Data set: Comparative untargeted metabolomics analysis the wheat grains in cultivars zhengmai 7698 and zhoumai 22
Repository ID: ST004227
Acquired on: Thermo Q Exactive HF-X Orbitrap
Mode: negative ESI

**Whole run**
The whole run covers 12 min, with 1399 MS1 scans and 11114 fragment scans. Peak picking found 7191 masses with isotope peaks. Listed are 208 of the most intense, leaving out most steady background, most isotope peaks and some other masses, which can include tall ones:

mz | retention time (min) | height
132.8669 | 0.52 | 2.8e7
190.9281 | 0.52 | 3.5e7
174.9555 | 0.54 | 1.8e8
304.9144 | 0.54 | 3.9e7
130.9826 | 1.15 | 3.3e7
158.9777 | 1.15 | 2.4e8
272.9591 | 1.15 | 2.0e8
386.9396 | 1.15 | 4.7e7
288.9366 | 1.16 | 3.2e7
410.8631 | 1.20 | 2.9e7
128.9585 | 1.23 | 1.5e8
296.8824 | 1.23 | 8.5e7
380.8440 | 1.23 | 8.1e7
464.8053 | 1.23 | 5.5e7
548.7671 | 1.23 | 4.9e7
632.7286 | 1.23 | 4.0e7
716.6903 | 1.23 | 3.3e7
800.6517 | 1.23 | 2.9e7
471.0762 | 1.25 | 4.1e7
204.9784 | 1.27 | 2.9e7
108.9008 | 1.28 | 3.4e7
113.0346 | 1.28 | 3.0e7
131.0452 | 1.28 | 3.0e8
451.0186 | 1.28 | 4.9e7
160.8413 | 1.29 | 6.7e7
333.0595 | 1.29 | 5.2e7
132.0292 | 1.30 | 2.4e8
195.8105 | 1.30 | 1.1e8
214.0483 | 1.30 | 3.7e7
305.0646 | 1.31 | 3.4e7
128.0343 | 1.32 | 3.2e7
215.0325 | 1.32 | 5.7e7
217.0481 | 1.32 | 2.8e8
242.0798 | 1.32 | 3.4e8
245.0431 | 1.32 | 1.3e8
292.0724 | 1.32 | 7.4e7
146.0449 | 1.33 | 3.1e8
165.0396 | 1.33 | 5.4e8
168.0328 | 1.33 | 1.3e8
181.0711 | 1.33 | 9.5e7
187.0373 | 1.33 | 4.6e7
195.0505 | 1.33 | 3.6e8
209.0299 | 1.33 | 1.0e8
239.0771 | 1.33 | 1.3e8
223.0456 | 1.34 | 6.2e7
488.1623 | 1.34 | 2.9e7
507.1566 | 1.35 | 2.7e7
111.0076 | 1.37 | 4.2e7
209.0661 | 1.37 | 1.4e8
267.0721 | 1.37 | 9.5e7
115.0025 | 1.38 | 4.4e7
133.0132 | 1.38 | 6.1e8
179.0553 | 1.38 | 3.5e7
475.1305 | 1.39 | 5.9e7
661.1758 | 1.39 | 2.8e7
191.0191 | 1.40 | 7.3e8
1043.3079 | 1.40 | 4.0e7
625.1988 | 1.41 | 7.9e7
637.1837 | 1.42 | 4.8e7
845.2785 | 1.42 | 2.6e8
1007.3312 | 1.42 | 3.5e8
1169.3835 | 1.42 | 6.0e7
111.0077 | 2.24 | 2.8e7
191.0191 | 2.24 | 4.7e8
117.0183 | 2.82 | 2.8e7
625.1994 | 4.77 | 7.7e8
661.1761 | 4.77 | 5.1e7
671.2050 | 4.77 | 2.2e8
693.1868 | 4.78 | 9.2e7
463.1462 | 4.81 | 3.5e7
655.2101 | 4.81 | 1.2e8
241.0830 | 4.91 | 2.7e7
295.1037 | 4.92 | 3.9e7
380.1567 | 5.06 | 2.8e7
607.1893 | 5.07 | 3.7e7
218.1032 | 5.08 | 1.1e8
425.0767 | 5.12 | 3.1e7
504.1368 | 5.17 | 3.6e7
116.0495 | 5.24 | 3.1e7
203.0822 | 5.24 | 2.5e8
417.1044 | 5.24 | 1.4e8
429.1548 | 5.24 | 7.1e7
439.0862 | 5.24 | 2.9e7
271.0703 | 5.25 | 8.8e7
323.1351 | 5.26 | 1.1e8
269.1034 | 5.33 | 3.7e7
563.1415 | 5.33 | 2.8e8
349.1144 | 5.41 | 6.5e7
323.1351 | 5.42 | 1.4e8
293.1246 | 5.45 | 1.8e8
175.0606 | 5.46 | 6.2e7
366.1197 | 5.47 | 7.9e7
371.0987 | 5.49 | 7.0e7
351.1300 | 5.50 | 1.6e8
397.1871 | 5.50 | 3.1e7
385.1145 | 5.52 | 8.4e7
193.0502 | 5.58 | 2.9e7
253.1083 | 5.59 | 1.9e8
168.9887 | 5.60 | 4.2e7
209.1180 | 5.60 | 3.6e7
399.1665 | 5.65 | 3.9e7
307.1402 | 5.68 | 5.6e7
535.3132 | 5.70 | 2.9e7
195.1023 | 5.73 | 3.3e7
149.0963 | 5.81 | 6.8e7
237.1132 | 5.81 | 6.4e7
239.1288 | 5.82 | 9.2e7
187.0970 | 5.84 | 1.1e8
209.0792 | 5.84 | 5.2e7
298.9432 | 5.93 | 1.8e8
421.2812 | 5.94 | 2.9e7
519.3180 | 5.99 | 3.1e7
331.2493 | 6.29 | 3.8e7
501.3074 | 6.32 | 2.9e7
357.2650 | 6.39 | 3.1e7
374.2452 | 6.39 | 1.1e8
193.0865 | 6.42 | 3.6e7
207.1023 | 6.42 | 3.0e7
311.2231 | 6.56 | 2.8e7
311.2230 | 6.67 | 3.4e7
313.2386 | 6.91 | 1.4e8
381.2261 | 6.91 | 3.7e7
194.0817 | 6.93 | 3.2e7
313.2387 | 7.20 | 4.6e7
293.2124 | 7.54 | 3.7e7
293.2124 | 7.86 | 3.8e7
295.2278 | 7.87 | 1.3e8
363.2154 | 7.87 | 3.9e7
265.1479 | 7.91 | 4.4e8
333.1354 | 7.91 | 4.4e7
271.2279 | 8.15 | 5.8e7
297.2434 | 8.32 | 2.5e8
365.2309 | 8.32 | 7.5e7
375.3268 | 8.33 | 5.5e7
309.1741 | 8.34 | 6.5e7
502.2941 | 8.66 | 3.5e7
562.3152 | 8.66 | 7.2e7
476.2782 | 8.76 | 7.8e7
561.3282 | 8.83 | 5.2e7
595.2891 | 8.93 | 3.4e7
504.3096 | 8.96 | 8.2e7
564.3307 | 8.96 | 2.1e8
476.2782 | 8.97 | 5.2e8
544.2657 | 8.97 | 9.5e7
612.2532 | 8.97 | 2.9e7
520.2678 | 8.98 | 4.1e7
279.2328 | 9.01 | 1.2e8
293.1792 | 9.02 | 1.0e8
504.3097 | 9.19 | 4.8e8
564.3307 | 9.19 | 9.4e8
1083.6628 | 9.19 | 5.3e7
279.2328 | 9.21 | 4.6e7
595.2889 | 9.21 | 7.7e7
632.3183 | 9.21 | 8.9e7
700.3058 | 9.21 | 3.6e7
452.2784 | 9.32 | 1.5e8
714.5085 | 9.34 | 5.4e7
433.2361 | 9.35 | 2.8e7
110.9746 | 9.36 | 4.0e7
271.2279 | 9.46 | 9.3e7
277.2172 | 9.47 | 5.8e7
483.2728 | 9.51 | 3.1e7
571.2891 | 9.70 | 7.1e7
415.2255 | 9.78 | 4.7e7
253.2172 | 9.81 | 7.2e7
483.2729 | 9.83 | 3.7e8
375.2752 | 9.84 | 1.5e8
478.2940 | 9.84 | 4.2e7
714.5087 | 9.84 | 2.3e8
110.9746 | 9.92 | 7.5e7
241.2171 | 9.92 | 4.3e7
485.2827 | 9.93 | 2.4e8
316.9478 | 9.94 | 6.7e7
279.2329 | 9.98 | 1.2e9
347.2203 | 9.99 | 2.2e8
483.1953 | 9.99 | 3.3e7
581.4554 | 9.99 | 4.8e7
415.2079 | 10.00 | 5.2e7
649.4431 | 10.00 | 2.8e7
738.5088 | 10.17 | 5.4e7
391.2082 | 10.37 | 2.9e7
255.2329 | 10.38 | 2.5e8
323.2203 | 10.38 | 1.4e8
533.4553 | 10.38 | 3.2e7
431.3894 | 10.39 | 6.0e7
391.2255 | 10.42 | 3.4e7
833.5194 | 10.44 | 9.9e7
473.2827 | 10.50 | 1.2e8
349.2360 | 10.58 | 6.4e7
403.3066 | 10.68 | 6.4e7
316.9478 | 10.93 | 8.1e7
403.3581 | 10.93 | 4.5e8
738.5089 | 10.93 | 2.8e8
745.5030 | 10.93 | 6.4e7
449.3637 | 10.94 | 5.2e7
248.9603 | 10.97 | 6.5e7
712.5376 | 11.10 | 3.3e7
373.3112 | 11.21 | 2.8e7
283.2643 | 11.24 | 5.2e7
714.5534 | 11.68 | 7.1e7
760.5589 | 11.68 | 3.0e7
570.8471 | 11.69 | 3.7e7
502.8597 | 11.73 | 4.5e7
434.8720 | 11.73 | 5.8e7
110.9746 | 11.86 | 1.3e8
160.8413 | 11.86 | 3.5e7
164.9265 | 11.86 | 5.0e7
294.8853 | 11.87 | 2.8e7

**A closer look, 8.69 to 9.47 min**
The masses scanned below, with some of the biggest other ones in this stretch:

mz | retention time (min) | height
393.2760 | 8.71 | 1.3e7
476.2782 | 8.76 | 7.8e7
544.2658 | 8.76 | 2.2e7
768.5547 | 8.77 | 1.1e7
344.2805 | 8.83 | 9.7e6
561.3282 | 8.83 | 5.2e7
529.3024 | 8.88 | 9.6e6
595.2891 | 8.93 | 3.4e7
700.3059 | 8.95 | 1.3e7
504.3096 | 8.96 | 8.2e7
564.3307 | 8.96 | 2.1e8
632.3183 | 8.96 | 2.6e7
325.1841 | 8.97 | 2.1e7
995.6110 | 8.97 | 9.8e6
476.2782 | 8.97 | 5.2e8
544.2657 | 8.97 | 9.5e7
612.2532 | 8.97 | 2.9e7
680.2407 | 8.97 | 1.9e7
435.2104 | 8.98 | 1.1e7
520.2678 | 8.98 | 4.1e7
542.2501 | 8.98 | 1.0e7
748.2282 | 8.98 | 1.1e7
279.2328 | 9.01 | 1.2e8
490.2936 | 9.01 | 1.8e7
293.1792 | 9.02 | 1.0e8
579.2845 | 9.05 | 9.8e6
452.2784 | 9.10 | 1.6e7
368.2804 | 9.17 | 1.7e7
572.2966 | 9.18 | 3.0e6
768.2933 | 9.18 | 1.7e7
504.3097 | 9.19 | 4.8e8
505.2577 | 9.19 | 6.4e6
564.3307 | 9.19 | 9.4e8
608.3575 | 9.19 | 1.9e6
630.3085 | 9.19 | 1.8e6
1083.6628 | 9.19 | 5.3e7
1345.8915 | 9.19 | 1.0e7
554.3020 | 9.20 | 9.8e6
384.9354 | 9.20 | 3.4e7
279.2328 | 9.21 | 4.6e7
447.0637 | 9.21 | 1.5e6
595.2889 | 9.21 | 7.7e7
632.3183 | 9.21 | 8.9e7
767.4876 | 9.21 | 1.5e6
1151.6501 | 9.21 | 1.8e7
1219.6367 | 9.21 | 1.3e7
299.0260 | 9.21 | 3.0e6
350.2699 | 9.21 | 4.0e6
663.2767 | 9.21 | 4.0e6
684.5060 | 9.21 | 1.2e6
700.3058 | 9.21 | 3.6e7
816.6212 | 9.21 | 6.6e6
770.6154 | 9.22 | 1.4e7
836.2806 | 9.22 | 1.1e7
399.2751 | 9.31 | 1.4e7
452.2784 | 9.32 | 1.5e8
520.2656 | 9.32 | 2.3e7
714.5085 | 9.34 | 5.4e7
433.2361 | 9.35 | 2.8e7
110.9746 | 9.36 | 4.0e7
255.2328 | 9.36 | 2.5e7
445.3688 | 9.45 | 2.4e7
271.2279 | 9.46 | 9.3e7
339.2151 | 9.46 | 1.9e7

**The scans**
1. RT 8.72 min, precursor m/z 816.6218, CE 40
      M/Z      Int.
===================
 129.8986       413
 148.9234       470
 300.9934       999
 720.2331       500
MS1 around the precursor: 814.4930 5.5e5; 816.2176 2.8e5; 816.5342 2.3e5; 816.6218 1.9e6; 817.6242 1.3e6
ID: Best ion formula, uncertain: C45H86NO11-. This ion alone may not settle the call. Some main peaks are unassigned, so the spectrum may be mixed.

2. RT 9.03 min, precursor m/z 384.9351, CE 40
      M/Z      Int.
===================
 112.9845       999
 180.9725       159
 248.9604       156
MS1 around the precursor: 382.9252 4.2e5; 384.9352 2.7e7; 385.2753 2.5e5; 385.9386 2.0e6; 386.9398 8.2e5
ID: Reads as salt cluster ion (C6O6F9Na2-). Confidence 0.96.

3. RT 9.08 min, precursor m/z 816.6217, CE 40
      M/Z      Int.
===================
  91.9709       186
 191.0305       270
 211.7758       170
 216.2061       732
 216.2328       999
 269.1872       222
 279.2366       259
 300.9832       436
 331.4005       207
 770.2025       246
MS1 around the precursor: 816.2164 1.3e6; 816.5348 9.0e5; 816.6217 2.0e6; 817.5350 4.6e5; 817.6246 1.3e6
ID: Best ion formula, uncertain: C45H86NO11-. This ion alone may not settle the call. Some main peaks are unassigned, so the spectrum may be mixed. The spectrum may be mixed.

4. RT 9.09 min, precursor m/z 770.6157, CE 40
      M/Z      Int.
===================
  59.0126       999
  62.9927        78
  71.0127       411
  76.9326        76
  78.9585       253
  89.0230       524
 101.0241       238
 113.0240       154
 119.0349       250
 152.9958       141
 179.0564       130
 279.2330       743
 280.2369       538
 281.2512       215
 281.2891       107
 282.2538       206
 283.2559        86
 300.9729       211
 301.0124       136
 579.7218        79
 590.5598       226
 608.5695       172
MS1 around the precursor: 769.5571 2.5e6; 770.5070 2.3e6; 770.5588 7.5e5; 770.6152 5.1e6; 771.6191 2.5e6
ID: Probably HexCer 38:1;O3, C44H85NO9, as [M-H]-. Confidence 0.86.
Assigned peaks:
  119.0349 C4H7O4-
  113.0240 C5H5O3-
  101.0241 C4H5O3-
  89.0230 C3H5O3-
  71.0127 C3H3O2-
  59.0126 C2H3O2-

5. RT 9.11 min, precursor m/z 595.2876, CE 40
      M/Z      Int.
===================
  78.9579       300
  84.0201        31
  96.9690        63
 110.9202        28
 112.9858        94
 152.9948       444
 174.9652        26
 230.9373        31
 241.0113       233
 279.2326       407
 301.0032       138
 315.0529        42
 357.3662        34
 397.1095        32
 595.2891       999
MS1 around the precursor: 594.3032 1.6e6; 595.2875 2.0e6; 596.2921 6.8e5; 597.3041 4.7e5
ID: Level 3: LPI 18:2 | C27H49O12P | [M-H]-. Double-bond position and branching are not determined.
Assigned peaks:
  595.2891 precursor
  152.9948 C3H6O5P-
  96.9690 H2O4P-
  78.9579 O3P-

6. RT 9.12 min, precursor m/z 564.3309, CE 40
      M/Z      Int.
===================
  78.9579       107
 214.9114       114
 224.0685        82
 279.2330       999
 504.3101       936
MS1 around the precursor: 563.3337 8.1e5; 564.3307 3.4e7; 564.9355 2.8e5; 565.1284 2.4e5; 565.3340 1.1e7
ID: The ion is C27H51NO9P-. This ion alone may not settle the call.

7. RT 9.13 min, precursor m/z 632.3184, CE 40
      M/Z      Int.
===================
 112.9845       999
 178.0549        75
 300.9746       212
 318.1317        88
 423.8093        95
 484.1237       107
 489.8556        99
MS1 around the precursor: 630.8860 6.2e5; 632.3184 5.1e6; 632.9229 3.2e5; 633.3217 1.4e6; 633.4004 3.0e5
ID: The ion is C28H52NNaO11P-. This ion alone may not settle the call. Confidence 0.98.
Assigned peaks:
  318.1317 C17H20NO5-
  112.9845 C2H2NaO4-

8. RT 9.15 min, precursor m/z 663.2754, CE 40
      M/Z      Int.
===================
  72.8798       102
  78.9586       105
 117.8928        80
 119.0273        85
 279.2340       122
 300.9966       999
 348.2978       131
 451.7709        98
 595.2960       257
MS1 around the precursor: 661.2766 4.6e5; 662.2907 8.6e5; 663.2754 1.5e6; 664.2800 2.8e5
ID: Appears at about the same time as scan 5, and the two masses fit one molecule, C27H49O12P, as [M-H]- there and [M-H+HCOONa]- here. The ion is then C28H49NaO14P-.
Assigned peaks:
  78.9586 O3P-

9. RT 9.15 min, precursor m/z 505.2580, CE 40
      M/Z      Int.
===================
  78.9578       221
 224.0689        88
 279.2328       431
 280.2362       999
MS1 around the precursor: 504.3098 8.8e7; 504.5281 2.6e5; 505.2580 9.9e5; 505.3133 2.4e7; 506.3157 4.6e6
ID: Best ion formula, uncertain: C24H42O9P-. The spectrum may be mixed.

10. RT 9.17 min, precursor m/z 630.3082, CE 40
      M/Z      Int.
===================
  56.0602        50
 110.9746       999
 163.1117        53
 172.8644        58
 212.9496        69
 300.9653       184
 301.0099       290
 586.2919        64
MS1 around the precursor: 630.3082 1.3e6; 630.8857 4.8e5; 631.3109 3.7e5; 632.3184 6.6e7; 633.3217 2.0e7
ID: Ranked ion formulas (unconfirmed): C29H50N3O8P2-, score 0.11.

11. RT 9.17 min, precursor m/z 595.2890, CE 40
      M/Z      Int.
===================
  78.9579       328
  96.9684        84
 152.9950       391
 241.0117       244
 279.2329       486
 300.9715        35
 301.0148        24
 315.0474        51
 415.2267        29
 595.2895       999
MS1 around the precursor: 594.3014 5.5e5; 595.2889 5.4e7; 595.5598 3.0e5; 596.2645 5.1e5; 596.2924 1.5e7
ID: Level 3: LPI 18:2 | C27H49O12P | [M-H]-.
Assigned peaks:
  595.2895 precursor
  152.9950 C3H6O5P-
  96.9684 H2O4P-
  78.9579 O3P-

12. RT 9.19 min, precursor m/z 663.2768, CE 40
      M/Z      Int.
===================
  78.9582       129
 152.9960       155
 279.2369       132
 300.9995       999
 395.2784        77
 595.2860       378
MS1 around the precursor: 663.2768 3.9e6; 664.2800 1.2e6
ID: Elutes with scan 5, and the two masses fit one molecule, C27H49O12P, as [M-H]- there and [M-H+HCOONa]- here. So this ion is probably C28H49NaO14P-.

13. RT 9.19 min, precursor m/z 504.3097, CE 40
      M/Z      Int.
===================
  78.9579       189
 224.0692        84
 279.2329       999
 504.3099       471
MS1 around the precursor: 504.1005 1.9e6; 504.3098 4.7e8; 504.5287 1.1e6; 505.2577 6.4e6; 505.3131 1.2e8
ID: Ion C25H47NO7P-, likely [M-H]- of C25H48NO7P; structure open.

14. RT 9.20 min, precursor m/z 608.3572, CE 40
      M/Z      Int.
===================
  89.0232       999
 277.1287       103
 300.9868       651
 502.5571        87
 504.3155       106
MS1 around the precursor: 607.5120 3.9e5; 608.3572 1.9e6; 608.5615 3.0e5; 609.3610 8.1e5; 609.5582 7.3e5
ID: Ranked ion formulas (unconfirmed): C29H55NO10P-, score 0.76. If right, neutral C29H56NO10P, [M-H]-.

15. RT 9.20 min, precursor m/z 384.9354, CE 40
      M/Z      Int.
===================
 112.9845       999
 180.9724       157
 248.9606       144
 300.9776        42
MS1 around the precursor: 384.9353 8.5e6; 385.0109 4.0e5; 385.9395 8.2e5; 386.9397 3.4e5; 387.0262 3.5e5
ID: Reads as salt cluster ion (C6O6F9Na2-). Confidence 0.96.

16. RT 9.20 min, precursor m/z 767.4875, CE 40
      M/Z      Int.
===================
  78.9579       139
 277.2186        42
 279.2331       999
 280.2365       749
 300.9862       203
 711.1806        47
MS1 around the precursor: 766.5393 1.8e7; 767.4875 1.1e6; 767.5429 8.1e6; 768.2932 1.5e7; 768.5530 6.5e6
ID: The ion is C42H72O10P-. The spectrum may be mixed.

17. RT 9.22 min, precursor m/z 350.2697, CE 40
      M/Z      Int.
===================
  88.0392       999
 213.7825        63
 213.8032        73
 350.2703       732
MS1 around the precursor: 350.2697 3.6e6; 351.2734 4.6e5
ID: Ranked ion formulas (unconfirmed): C21H36NO3-, score 0.79. If right, neutral C21H37NO3, [M-H]-.

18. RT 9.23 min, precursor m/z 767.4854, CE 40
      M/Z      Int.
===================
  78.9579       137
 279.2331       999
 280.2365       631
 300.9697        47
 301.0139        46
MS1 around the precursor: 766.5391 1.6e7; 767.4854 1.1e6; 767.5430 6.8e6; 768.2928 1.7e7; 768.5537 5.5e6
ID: The ion is C42H72O10P-. The spectrum may be mixed.

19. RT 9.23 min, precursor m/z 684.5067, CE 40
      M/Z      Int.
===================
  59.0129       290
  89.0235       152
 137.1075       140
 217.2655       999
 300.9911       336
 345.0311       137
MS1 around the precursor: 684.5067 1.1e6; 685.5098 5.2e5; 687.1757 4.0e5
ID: Best ion formula, uncertain: C38H70NO9-. Some main peaks are unassigned, so the spectrum may be mixed.

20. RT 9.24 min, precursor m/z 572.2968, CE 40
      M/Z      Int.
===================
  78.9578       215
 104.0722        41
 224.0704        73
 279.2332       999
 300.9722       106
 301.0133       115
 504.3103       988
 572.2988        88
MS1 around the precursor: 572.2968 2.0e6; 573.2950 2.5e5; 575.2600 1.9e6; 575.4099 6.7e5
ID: Appears at about the same time as scan 13, and together they fit one molecule, C25H48NO7P, as [M-H]- there and [M-H+HCOONa]- here. The ion is then C26H48NNaO9P-.

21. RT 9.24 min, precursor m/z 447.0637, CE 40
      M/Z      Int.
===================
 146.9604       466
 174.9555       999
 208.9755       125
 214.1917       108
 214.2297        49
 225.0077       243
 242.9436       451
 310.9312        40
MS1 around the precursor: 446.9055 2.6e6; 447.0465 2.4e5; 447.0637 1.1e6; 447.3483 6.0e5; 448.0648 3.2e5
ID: Likely inorganic or metal-containing ion. Confidence 0.80. The spectrum may be mixed.

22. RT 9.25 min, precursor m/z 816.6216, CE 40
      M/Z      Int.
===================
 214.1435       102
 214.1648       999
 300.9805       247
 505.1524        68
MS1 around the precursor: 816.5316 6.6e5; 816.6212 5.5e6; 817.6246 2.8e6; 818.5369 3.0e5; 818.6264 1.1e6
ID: Comes out with scan 4, and the two masses fit one molecule, C44H85NO9, as [M-H]- there and [M+HCOO]- here. So this ion is probably C45H86NO11-.

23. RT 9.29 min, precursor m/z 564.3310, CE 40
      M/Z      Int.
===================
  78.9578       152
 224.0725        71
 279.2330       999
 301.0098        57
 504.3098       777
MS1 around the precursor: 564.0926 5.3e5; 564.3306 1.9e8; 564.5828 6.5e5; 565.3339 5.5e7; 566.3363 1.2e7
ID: Best ion formula, uncertain: C27H51NO9P-. This ion alone may not settle the call.

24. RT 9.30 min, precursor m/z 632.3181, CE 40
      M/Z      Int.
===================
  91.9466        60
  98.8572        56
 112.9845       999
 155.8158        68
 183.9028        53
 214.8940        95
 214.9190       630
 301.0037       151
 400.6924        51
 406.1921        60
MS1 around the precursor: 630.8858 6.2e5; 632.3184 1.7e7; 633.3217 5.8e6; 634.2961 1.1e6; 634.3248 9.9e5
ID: The ion is C28H52NNaO11P-. This ion alone may not settle the call. Confidence 0.98.
Assigned peaks:
  112.9845 C2H2NaO4-

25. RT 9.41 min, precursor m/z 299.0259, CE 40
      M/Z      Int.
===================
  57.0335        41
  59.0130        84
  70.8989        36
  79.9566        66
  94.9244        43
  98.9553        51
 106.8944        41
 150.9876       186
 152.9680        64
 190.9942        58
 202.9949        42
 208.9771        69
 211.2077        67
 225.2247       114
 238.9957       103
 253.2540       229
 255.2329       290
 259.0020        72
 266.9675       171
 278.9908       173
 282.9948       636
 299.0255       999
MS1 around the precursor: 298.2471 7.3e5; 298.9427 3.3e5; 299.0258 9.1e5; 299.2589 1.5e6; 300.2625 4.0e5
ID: Not annotated. The spectrum may be mixed.

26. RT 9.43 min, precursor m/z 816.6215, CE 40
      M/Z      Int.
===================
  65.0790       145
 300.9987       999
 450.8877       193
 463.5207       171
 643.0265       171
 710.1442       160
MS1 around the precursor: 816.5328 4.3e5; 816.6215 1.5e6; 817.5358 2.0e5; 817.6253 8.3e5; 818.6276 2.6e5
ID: This mass peaks at the same time as that of scan 4, and together they fit one molecule, C44H85NO9, as [M-H]- there and [M+HCOO]- here. So this ion is probably C45H86NO11-.

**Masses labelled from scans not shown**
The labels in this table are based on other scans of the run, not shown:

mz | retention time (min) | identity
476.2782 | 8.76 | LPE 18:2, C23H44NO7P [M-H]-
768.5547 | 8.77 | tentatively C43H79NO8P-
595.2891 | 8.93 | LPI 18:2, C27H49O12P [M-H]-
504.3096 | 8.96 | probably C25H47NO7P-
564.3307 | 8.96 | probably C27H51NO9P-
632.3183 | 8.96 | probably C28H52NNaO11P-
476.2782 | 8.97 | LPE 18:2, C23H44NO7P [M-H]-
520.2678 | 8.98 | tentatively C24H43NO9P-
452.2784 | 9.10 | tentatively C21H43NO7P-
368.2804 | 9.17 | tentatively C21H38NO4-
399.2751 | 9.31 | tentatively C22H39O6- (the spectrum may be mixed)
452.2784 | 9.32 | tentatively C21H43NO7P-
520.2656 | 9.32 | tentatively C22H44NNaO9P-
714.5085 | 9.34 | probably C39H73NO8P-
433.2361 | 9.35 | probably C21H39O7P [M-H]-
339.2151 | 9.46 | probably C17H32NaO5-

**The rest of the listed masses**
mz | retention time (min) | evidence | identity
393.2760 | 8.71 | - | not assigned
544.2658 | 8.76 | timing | probably [M-H+HCOONa]- of the molecule that gives 476.2782 (LPE 18:2)
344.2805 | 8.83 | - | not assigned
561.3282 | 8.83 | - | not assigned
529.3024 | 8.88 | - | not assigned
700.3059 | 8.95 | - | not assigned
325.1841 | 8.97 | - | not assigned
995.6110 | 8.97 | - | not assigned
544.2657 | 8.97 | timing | probably [M-H+HCOONa]- of the molecule that gives 476.2782 (LPE 18:2)
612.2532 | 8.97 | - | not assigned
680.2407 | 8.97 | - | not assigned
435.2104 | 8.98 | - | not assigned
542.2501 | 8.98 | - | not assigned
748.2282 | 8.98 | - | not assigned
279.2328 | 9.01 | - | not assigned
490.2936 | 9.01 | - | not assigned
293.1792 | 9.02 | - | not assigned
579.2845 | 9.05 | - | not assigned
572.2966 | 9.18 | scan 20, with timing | probably [M-H+HCOONa]- of the molecule that gives 504.3097 (C25H48NO7P)
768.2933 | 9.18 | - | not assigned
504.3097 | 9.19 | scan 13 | probably C25H48NO7P [M-H]-
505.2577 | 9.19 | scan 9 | tentatively C24H42O9P- (the spectrum may be mixed)
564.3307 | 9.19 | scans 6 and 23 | probably C27H51NO9P-
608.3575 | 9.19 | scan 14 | not assigned
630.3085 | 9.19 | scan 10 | not assigned
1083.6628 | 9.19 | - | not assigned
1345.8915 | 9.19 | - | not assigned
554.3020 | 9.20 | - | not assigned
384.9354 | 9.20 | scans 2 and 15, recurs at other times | probably a salt cluster ion (perhaps background, or a peak's tail)
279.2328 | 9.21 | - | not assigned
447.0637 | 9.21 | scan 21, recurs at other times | probably an inorganic or metal-containing ion (perhaps background, or a peak's tail)
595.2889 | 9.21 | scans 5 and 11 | LPI 18:2, C27H49O12P [M-H]-
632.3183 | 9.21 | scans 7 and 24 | probably C28H52NNaO11P-
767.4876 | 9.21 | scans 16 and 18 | probably C42H72O10P- (the spectrum may be mixed)
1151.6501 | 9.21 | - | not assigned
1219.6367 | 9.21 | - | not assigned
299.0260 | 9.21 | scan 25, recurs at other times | not assigned (perhaps background, or a peak's tail)
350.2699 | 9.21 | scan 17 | not assigned
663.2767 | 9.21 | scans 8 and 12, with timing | probably [M-H+HCOONa]- of the molecule that gives 595.2889 (LPI 18:2)
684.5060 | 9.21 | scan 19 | tentatively C38H70NO9- (the spectrum may be mixed)
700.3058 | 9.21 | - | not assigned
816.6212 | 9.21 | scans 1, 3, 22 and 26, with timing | probably [M+HCOO]- of the molecule that gives 770.6154 (likely HexCer 38:1;O3)
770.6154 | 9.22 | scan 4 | likely HexCer 38:1;O3, C44H85NO9 [M-H]-
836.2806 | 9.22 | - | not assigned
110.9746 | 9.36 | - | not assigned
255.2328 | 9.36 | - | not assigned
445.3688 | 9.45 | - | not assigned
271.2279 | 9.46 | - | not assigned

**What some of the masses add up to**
- At 8.76 min, 2 masses probably come from one molecule, LPE 18:2 (C23H44NO7P): 476.2782 [M-H]- and 544.2658 [M-H+HCOONa]-.
- At 8.97 min, 2 masses probably come from one molecule, LPE 18:2 (C23H44NO7P): 476.2782 [M-H]- and 544.2657 [M-H+HCOONa]-.
- At 9.19 min, 2 masses probably come from one molecule, C25H48NO7P: 504.3097 [M-H]- and 572.2966 [M-H+HCOONa]-.
- At 9.21 min, 2 masses probably come from one molecule, LPI 18:2 (C27H49O12P): 595.2889 [M-H]- and 663.2767 [M-H+HCOONa]-.
- At 9.22 min, 2 masses probably come from one molecule, likely HexCer 38:1;O3 (C44H85NO9): 770.6154 [M-H]- and 816.6212 [M+HCOO]-.